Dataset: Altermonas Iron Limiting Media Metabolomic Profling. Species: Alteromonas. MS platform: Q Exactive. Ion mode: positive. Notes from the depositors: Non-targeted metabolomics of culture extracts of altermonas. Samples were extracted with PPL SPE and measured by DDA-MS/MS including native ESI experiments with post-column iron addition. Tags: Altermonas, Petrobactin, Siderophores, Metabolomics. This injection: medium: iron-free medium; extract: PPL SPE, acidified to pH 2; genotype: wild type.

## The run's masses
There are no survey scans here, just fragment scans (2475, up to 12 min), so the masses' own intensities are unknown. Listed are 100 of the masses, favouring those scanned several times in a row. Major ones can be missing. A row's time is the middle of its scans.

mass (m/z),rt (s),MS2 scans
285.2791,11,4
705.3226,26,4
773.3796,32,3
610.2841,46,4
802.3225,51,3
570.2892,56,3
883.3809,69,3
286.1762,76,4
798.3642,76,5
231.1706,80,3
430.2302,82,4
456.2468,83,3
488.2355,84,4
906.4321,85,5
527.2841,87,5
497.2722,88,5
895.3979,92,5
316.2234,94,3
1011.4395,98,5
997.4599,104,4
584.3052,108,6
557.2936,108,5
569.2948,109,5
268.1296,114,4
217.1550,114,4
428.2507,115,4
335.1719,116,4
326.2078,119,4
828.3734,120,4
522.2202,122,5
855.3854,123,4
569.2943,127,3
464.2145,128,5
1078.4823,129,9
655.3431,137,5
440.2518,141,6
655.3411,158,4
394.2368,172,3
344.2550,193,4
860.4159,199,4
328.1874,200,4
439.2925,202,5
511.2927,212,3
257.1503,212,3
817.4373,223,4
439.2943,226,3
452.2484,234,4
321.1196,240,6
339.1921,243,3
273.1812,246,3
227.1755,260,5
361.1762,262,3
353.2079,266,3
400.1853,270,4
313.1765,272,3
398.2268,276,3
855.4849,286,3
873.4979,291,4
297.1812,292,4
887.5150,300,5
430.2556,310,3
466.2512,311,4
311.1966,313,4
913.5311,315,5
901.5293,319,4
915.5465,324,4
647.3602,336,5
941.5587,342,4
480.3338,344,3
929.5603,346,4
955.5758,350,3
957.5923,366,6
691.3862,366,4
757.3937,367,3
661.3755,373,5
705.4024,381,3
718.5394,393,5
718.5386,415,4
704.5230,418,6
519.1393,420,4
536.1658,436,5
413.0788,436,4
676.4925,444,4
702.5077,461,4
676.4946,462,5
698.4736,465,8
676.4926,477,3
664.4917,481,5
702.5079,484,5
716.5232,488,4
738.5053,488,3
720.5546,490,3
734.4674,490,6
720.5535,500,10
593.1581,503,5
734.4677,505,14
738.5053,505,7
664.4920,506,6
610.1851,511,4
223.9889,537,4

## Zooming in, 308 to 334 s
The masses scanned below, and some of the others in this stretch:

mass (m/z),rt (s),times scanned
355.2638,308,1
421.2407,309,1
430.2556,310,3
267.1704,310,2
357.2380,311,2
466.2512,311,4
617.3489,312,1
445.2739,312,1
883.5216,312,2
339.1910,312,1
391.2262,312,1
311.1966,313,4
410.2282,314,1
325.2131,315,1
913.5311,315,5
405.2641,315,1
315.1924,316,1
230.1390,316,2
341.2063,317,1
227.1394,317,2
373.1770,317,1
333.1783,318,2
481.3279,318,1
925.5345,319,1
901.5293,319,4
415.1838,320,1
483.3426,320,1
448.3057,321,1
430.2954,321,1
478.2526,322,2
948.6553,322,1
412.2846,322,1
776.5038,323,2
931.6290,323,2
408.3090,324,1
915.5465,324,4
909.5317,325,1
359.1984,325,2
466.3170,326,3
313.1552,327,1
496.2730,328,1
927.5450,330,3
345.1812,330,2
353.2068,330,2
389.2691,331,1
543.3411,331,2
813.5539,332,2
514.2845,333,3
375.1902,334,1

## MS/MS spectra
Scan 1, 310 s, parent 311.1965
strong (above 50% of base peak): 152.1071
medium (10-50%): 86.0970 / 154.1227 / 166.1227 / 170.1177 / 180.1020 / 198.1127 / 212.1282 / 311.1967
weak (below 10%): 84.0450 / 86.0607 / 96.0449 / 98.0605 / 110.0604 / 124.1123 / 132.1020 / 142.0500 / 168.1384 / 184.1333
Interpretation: The ion is C16H27N2O4+. Estimated probability 0.98.
Fragment ions:
- 311.1967: precursor
- 212.1282: C11H18NO3+ (C5H9NO lost)
- 198.1127: C10H16NO3+ (C6H11NO lost)
- 184.1333: C10H18NO2+ (C6H9NO2 lost)
- 180.1020: C10H14NO2+ (C6H13NO2 lost)
- 170.1177: C9H16NO2+ (C7H11NO2 lost)
- 168.1384: C10H18NO+ (C6H9NO3 lost)
- 166.1227: C10H16NO+ (C6H11NO3 lost)
- 154.1227: C9H16NO+ (C7H11NO3 lost)
- 152.1071: C9H14NO+ (C7H13NO3 lost)
- 142.0500: C6H8NO3+ (C10H19NO lost)
- 132.1020: C6H14NO2+ (C10H13NO2 lost)
- 124.1123: C8H14N+ (C8H13NO4 lost)
- 110.0604: C6H8NO+
- 98.0605: C5H8NO+
- 96.0449: C5H6NO+
- 86.0970: C5H12N+
- 86.0607: C4H8NO+
- 84.0450: C4H6NO+

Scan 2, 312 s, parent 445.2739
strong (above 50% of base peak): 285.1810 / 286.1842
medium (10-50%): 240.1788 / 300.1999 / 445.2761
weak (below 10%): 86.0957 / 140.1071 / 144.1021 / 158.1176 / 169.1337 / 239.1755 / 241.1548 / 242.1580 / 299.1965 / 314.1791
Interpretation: Best ion formula, uncertain: C21H38N3O7+. The selected precursor is its M+1 isotope peak.

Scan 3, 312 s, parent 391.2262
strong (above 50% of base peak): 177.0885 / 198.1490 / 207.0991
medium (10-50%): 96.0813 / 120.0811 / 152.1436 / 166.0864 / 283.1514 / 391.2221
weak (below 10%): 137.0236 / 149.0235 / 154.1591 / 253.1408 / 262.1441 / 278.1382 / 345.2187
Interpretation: Low-mass fragments fit 154.1591 C10H20N+, 152.1436 C10H18N+, 120.0811 C8H10N+, 96.0813 C6H10N+.

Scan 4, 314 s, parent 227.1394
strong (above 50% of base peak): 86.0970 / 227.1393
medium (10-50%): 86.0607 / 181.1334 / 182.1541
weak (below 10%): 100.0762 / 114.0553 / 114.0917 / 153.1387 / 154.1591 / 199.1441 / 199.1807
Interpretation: Likely formula C11H18N2O3 ([M+H]+, ion C11H19N2O3+). Estimated probability 0.86.
Structure candidates for C11H18N2O3 [M+H]+, most likely first:
- cyclo(L-Leu-L-4-Hyp), CC(C)CC1NC(=O)C2CC(O)CN2C1=O: 0.15
- CC(C)CC1NC(=O)C2C(O)CCN2C1=O: 0.11
- CCC(C)C1NC(=O)C2CC(O)CN2C1=O: 0.06
- CCC(C)C1NC(=O)C2C(O)CCN2C1=O: 0.04
- CC(C)CC1N=C(O)C2CCC(O)N2C1=O: 0.03
- none of these: 0.61
Fragment ions:
- 227.1393: precursor
- 199.1441: C10H19N2O2+ (CO lost)
- 181.1334: C10H17N2O+ (CH2O2 lost)
- 153.1387: C9H17N2+ (C2H2O3 lost)
- 114.0917: C6H12NO+ (C5H7NO2 lost)
- 114.0553: C5H8NO2+ (C6H11NO lost)
- 100.0762: C5H10NO+ (C6H9NO2 lost)
- 86.0970: C5H12N+ (C6H7NO3 lost)
- 86.0607: C4H8NO+ (C7H11NO2 lost)

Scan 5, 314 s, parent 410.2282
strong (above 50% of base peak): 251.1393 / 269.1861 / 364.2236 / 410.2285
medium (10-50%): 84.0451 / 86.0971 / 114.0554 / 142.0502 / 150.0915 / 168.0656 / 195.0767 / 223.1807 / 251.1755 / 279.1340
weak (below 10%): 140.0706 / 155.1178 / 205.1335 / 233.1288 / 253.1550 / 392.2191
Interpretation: Ranked ion formulas (unconfirmed): C20H32N3O6+, score 0.70. If right, neutral C20H31N3O6, [M+H]+. If C20H32N3O6+: assigned product ions: 392.2191 C20H30N3O5+, 364.2236 C19H30N3O4+, 279.1340 C14H19N2O4+, 269.1861 C14H25N2O3+, 253.1550 C13H21N2O3+, 251.1755 C14H23N2O2+, 251.1393 C13H19N2O3+, 233.1288 C13H17N2O2+, 223.1807 C13H23N2O+, 205.1335 C12H17N2O+, 195.0767 C9H11N2O3+, 168.0656 C8H10NO3+, 155.1178 C8H15N2O+, 150.0915 C9H12NO+, 142.0502 C6H8NO3+, 140.0706 C7H10NO2+, 114.0554 C5H8NO2+, 86.0971 C5H12N+, 84.0451 C4H6NO+. Losses from the precursor: CH2O2 to 364.2236.

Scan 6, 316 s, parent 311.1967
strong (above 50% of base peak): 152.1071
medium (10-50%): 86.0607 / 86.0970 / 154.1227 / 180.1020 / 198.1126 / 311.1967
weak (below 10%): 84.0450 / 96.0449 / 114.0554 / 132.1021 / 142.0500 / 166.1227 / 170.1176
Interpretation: The ion is C16H27N2O4+. Estimated probability 0.98.
Fragment ions:
- 311.1967: precursor
- 198.1126: C10H16NO3+ (C6H11NO lost)
- 180.1020: C10H14NO2+ (C6H13NO2 lost)
- 170.1176: C9H16NO2+ (C7H11NO2 lost)
- 166.1227: C10H16NO+ (C6H11NO3 lost)
- 154.1227: C9H16NO+ (C7H11NO3 lost)
- 152.1071: C9H14NO+ (C7H13NO3 lost)
- 142.0500: C6H8NO3+ (C10H19NO lost)
- 132.1021: C6H14NO2+ (C10H13NO2 lost)
- 114.0554: C5H8NO2+ (C11H19NO2 lost)
- 96.0449: C5H6NO+
- 86.0970: C5H12N+
- 86.0607: C4H8NO+
- 84.0450: C4H6NO+

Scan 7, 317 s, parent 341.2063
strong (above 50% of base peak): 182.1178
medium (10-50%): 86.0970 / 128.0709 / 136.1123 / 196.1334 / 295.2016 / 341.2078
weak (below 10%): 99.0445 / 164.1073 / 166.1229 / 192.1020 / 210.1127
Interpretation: Likely formula C17H28N2O5 ([M+H]+, ion C17H29N2O5+). Estimated probability 0.85.
Fragment ions:
- 341.2078: precursor
- 295.2016: C16H27N2O3+ (CH2O2 lost)
- 210.1127: C11H16NO3+ (C6H13NO2 lost)
- 196.1334: C11H18NO2+ (C6H11NO3 lost)
- 192.1020: C11H14NO2+ (C6H15NO3 lost)
- 182.1178: C10H16NO2+ (C7H13NO3 lost)
- 166.1229: C10H16NO+ (C7H13NO4 lost)
- 164.1073: C10H14NO+ (C7H15NO4 lost)
- 136.1123: C9H14N+
- 128.0709: C6H10NO2+
- 99.0445: C5H7O2+
- 86.0970: C5H12N+

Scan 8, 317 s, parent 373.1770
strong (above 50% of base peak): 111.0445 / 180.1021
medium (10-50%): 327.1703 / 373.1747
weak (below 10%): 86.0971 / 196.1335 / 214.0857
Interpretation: Likely formula C20H24N2O5 ([M+H]+, ion C20H25N2O5+). Estimated probability 0.96. Class: Carboxylic acids and derivatives.
Structure candidates for C20H24N2O5 [M+H]+, most likely first:
- O=C(O)C(Cc1ccccc1)NC(=O)C1CCCN1Cc1ccc(CO)o1 (in silico): 0.22
- none of these: 0.78
Fragment ions:
- 373.1747: precursor
- 327.1703: C19H23N2O3+ (CH2O2 lost)
- 214.0857: C13H12NO2+ (C7H13NO3 lost)
- 196.1335: C11H18NO2+ (C9H7NO3 lost)
- 180.1021: C10H14NO2+ (C10H11NO3 lost)
- 111.0445: C6H7O2+
- 86.0971: C5H12N+

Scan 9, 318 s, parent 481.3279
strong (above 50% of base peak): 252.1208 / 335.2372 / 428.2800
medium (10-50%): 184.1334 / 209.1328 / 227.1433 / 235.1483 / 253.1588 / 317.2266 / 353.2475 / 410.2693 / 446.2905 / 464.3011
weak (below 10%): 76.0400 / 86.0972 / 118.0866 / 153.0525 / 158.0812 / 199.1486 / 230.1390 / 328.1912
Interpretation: Tentatively 7-oxo-glycodeoxycholate, CC(CCC(=O)NCC(=O)O)C1CCC2C3C(=O)CC4CC(O)CCC4(C)C3CC(O)C12C (C26H41NO6, [M+NH4]+). Estimated probability 0.58.
Structure candidates for C26H41NO6 [M+NH4]+, most likely first:
- 7-oxo-glycodeoxycholate, CC(CCC(=O)NCC(=O)O)C1CCC2C3C(=O)CC4CC(O)CCC4(C)C3CC(O)C12C: 0.58
- none of these: 0.42
Fragment ions:
- 464.3011: C26H42NO6+ (NH3 lost)
- 446.2905: C26H40NO5+ (H2O + NH3 lost)
- 428.2800: C26H38NO4+ (2 H2O + NH3 lost)
- 410.2693: C26H36NO3+
- 353.2475: C24H33O2+
- 335.2372: C24H31O+
- 317.2266: C24H29+
- 253.1588: C18H21O+
- 235.1483: C18H19+
- 230.1390: C11H20NO4+
- 227.1433: C16H19O+
- 209.1328: C16H17+
- 199.1486: C15H19+
- 184.1334: C10H18NO2+
- 158.0812: C7H12NO3+
- 118.0866: C5H12NO2+
- 86.0972: C5H12N+
- 76.0400: C2H6NO2+

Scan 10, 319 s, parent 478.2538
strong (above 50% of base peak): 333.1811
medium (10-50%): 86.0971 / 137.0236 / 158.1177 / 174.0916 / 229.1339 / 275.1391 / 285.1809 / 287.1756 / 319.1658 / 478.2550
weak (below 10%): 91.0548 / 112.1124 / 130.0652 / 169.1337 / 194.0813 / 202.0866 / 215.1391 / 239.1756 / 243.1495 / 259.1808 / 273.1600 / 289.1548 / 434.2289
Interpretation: Best ion formula, uncertain: C24H36N3O7+. Estimated probability 0.69.
Fragment ions:
- 478.2550: precursor
- 434.2289: C22H32N3O6+ (C2H4O lost)
- 333.1811: C18H25N2O4+ (C6H11NO3 lost)
- 319.1658: C17H23N2O4+ (C7H13NO3 lost)
- 289.1548: C16H21N2O3+ (C8H15NO4 lost)
- 287.1756: C17H23N2O2+ (C7H13NO5 lost)
- 285.1809: C14H25N2O4+ (C10H11NO3 lost)
- 275.1391: C15H19N2O3+
- 273.1600: C16H21N2O2+
- 259.1808: C16H23N2O+
- 243.1495: C15H19N2O+
- 239.1756: C13H23N2O2+
- 229.1339: C14H17N2O+
- 215.1391: C10H19N2O3+
- 202.0866: C12H12NO2+
- 194.0813: C10H12NO3+
- 174.0916: C11H12NO+
- 169.1337: C9H17N2O+
- 158.1177: C8H16NO2+
- 137.0236: C7H5O3+
- 130.0652: C9H8N+
- 112.1124: C7H14N+
- 91.0548: C7H7+
- 86.0971: C5H12N+

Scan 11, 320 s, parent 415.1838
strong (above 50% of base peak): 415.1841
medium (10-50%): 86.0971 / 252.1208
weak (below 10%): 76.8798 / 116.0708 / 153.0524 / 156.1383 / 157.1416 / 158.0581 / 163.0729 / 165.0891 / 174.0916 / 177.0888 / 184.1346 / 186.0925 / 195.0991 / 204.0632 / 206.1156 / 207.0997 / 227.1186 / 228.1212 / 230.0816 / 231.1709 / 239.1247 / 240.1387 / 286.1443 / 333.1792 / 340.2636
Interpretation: Likely formula C20H28N2O6 ([M+Na]+, ion C20H28N2NaO6+). Estimated probability 0.95. Class: Carboxylic acids and derivatives.
Fragment ions:
- 415.1841: precursor
- 333.1792: C16H26N2NaO4+ (C4H2O2 lost)
- 286.1443: C17H20NO3+ (C3H8NNaO3 lost)
- 252.1208: C11H19NNaO4+ (C9H9NO2 lost)
- 240.1387: C16H18NO+ (C4H10NNaO5 lost)
- 231.1709: C11H23N2O3+ (C9H5NaO3 lost)
- 230.0816: C13H12NO3+ (C7H16NNaO3 lost)
- 228.1212: C9H19NNaO4+ (C11H9NO2 lost)
- 227.1186: C14H15N2O+ (C6H13NaO5 lost)
- 207.0997: C10H16NaO3+
- 206.1156: C10H17NNaO2+
- 204.0632: C9H11NNaO3+
- 195.0991: C9H16NaO3+
- 186.0925: C12H12NO+
- 177.0888: C9H14NaO2+
- 174.0916: C11H12NO+
- 165.0891: C8H14NaO2+
- 163.0729: C8H12NaO2+
- 158.0581: C8H9NNaO+
- 156.1383: C9H18NO+
- 153.0524: C6H10NaO3+
- 116.0708: C5H10NO2+
- 86.0971: C5H12N+

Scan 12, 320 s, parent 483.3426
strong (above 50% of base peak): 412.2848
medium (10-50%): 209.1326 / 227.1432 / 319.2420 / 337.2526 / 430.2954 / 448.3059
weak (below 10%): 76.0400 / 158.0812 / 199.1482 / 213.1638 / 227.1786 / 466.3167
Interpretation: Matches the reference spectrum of glycocholic acid. Formula C26H43NO6, ion [M+NH4]+, structure C(=O)(CCC(C)C1CCC2C3C(O)CC4CC(O)CCC4(C)C3CC(O)C12C)NCC(=O)O.
Fragment ions:
- 430.2954: C26H40NO4+ (2 H2O + NH3 lost)
- 412.2848: C26H38NO3+
- 337.2526: C24H33O+
- 319.2420: C24H31+
- 227.1786: C17H23+
- 227.1432: C16H19O+
- 213.1638: C16H21+
- 209.1326: C16H17+
- 199.1482: C15H19+
- 158.0812: C7H12NO3+ from *C(C)CCC(=O)NCC(=O)O
- 76.0400: C2H6NO2+

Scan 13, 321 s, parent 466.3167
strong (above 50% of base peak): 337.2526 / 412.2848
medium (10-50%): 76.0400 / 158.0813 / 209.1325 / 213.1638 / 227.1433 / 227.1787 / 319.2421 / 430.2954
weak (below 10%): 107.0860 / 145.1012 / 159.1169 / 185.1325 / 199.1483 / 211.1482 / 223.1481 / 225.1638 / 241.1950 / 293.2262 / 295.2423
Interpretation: Level 2: glycocholic acid | C26H43NO6 | [M+H]+ | CC(CCC(=O)NCC(=O)O)C1CCC2C3C(O)CC4CC(O)CCC4(C)C3CC(O)C12C.
Fragment ions:
- 430.2954: C26H40NO4+ (2 H2O lost)
- 412.2848: C26H38NO3+ (3 H2O lost)
- 337.2526: C24H33O+
- 319.2421: C24H31+
- 241.1950: C18H25+
- 227.1787: C17H23+
- 227.1433: C16H19O+
- 225.1638: C17H21+
- 223.1481: C17H19+
- 213.1638: C16H21+
- 211.1482: C16H19+
- 209.1325: C16H17+
- 199.1483: C15H19+
- 185.1325: C14H17+
- 159.1169: C12H15+
- 158.0813: C7H12NO3+ from *C(C)CCC(=O)NCC(=O)O
- 145.1012: C11H13+
- 107.0860: C8H11+
- 76.0400: C2H6NO2+

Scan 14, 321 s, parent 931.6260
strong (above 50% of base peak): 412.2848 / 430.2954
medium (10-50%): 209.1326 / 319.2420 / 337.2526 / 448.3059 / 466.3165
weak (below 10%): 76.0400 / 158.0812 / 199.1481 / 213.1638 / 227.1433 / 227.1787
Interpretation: Elutes with scan 13, and together they fit one molecule, C26H43NO6, as [M+H]+ there and [2M+H]+ here. So this ion is probably C52H87N2O12+.
Fragment ions:
- 466.3165: C26H44NO6+
- 448.3059: C26H42NO5+
- 430.2954: C26H40NO4+
- 412.2848: C26H38NO3+
- 337.2526: C24H33O+
- 319.2420: C24H31+
- 227.1787: C17H23+
- 227.1433: C16H19O+
- 213.1638: C16H21+
- 209.1326: C16H17+
- 199.1481: C15H19+
- 158.0812: C7H12NO3+
- 76.0400: C2H6NO2+

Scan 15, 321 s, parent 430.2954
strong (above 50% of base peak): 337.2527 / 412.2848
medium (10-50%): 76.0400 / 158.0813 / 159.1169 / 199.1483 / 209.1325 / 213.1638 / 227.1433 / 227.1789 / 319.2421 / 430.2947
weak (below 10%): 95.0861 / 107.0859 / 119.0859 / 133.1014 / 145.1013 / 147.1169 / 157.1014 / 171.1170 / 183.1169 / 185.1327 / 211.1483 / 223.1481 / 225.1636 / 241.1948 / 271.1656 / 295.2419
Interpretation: Comes out with scan 12, and the two masses fit one molecule, C26H43NO6, as [M+NH4]+ there and [M+H-2H2O]+ here. The ion is then C26H40NO4+.
Fragment ions:
- 430.2947: precursor
- 412.2848: C26H38NO3+ (H2O lost)
- 337.2527: C24H33O+ (C2H7NO3 lost)
- 319.2421: C24H31+
- 295.2419: C22H31+ (C4H9NO4 lost)
- 241.1948: C18H25+ (C8H15NO4 lost)
- 227.1789: C17H23+
- 227.1433: C16H19O+
- 225.1636: C17H21+
- 223.1481: C17H19+
- 213.1638: C16H21+
- 211.1483: C16H19+
- 209.1325: C16H17+
- 199.1483: C15H19+
- 185.1327: C14H17+
- 183.1169: C14H15+
- 171.1170: C13H15+
- 159.1169: C12H15+
- 158.0813: C7H12NO3+
- 157.1014: C12H13+
- 147.1169: C11H15+
- 145.1013: C11H13+
- 133.1014: C10H13+
- 119.0859: C9H11+
- 107.0859: C8H11+
- 95.0861: C7H11+
- 76.0400: C2H6NO2+

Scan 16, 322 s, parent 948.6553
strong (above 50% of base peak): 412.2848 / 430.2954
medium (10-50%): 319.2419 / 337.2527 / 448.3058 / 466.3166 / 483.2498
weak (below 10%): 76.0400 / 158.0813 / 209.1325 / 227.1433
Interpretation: Appears at about the same time as scan 13, and the two masses fit one molecule, C26H43NO6, as [M+H]+ there and [2M+NH4]+ here. Tentatively glycocholic acid, CC(CCC(=O)NCC(=O)O)C1CCC2C3C(O)CC4CC(O)CCC4(C)C3CC(O)C12C (C26H43NO6, [2M+NH4]+). Another ion of the same compound would help confirm this. Estimated probability 0.66.
Fragment ions:
- 483.2498: C27H35N2O6+
- 466.3166: C26H44NO6+
- 448.3058: C26H42NO5+
- 430.2954: C26H40NO4+
- 412.2848: C26H38NO3+
- 337.2527: C24H33O+
- 319.2419: C24H31+
- 227.1433: C16H19O+
- 209.1325: C16H17+
- 158.0813: C7H12NO3+
- 76.0400: C2H6NO2+

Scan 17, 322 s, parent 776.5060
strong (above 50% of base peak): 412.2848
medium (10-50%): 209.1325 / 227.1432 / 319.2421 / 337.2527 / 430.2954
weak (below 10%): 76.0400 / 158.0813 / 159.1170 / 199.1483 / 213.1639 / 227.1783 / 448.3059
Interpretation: Low-mass fragments fit 158.0813 C7H12NO3+, 76.0400 C2H6NO2+.

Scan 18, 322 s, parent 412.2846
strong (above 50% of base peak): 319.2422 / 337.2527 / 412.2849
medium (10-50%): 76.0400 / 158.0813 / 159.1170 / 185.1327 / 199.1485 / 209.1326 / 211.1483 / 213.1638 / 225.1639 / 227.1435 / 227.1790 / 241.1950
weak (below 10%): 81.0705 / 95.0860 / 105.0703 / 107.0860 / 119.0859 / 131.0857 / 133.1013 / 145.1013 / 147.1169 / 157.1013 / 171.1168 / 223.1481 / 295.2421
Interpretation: The ion is C26H38NO3+. Possibly formed in the source. Estimated probability 0.99.
Fragment ions:
- 412.2849: precursor
- 337.2527: C24H33O+ (C2H5NO2 lost)
- 319.2422: C24H31+ (C2H7NO3 lost)
- 295.2421: C22H31+ (C4H7NO3 lost)
- 241.1950: C18H25+ (C8H13NO3 lost)
- 227.1790: C17H23+ (C9H15NO3 lost)
- 227.1435: C16H19O+ (C10H19NO2 lost)
- 225.1639: C17H21+ (C9H17NO3 lost)
- 223.1481: C17H19+ (C9H19NO3 lost)
- 213.1638: C16H21+ (C10H17NO3 lost)
- 211.1483: C16H19+
- 209.1326: C16H17+
- 199.1485: C15H19+
- 185.1327: C14H17+
- 171.1168: C13H15+
- 159.1170: C12H15+
- 158.0813: C7H12NO3+
- 157.1013: C12H13+
- 147.1169: C11H15+
- 145.1013: C11H13+
- 133.1013: C10H13+
- 131.0857: C10H11+
- 119.0859: C9H11+
- 107.0860: C8H11+
- 105.0703: C8H9+
- 95.0860: C7H11+
- 81.0705: C6H9+
- 76.0400: C2H6NO2+

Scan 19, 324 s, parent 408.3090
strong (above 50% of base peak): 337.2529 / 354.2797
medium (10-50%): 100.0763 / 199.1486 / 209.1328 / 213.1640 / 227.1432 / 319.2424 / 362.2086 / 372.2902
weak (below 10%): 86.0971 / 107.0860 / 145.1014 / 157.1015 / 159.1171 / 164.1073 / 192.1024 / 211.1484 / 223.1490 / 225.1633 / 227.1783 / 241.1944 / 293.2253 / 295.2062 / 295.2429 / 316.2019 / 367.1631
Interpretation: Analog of glycocholic acid (CC(CCC(=O)NCC(=O)O)C1CCC2C3C(O)CC4CC(O)CCC4(C)C3CC(O)C12C); mass difference -58.0055, -C2H2O2. 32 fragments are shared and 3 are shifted. That gives C24H41NO4 ([M+H]+). The formula is firmer than the structure.
Fragment ions:
- 372.2902: C24H38NO2+ (2 H2O lost)
- 354.2797: C24H36NO+ (3 H2O lost)
- 337.2529: C24H33O+
- 319.2424: C24H31+
- 295.2429: C22H31+
- 295.2062: C21H27O+
- 293.2253: C22H29+
- 223.1490: C17H19+
- 213.1640: C16H21+
- 211.1484: C16H19+
- 209.1328: C16H17+
- 199.1486: C15H19+
- 159.1171: C12H15+
- 157.1015: C12H13+
- 145.1014: C11H13+
- 107.0860: C8H11+
- 100.0763: C5H10NO+

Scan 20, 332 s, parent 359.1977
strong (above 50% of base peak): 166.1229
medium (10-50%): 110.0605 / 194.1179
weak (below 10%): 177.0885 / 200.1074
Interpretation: Ranked ion formulas (unconfirmed): C20H27N2O4+, score 0.59. If right, neutral C20H26N2O4, [M+H]+. If C20H27N2O4+: peaks explained: 200.1074 C13H14NO+, 194.1179 C11H16NO2+, 166.1229 C10H16NO+, 110.0605 C6H8NO+.

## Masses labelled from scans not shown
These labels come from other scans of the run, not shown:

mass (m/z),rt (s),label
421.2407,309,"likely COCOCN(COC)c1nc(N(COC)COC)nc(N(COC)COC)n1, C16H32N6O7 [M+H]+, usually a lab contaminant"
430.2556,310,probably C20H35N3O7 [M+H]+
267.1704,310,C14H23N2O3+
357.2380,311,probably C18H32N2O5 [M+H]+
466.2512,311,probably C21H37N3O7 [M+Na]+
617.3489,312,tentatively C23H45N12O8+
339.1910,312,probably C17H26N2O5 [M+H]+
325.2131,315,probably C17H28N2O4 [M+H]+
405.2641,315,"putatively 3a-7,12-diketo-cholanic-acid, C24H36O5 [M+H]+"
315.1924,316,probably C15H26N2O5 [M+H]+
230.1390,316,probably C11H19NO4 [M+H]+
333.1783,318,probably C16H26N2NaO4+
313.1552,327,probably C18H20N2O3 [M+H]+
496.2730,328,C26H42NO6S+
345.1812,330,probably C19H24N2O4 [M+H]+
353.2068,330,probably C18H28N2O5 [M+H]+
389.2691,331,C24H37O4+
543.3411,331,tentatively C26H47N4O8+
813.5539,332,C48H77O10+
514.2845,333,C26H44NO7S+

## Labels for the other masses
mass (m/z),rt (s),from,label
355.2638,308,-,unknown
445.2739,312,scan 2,perhaps an isotope peak of C21H38N3O7+
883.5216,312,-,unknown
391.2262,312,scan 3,unknown
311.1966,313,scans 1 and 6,C16H27N2O4+
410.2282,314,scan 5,unknown
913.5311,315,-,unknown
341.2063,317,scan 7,probably C17H28N2O5 [M+H]+
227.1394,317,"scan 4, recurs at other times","probably C11H18N2O3 [M+H]+ (perhaps background, or a peak's tail)"
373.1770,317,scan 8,probably C20H24N2O5 [M+H]+
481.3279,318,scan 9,"tentatively 7-oxo-glycodeoxycholate, C26H41NO6 [M+NH4]+"
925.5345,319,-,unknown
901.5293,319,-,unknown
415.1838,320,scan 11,probably C20H28N2O6 [M+Na]+
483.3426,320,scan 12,"putatively glycocholic acid, C26H43NO6 [M+NH4]+"
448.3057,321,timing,probably [M+H-H2O]+ of the molecule that gives 483.3426 (putatively glycocholic acid)
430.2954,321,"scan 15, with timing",probably [M+H-2H2O]+ of the molecule that gives 466.3170 (putatively glycocholic acid)
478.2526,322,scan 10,tentatively C24H36N3O7+
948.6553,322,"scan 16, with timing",probably [2M+NH4]+ of the molecule that gives 466.3170 (putatively glycocholic acid)
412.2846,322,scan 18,C26H38NO3+
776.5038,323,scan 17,unknown
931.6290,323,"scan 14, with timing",probably [2M+H]+ of the molecule that gives 466.3170 (putatively glycocholic acid)
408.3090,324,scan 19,probably C24H41NO4 [M+H]+
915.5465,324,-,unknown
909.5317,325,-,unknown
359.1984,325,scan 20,unknown
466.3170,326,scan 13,"putatively glycocholic acid, C26H43NO6 [M+H]+"
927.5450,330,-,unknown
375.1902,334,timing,probably [M+Na]+ of the molecule that gives 353.2068 (C18H28N2O5)

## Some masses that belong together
- At 320 s, 2 masses probably come from one molecule, putatively glycocholic acid (C26H43NO6): 483.3426 [M+NH4]+ and 448.3057 [M+H-H2O]+.
- At 326 s, 4 masses probably come from one molecule, putatively glycocholic acid (C26H43NO6): 466.3170 [M+H]+, 430.2954 [M+H-2H2O]+, 931.6290 [2M+H]+ and 948.6553 [2M+NH4]+.
- At 330 s, 2 masses probably come from one molecule, C18H28N2O5: 353.2068 [M+H]+ and 375.1902 [M+Na]+.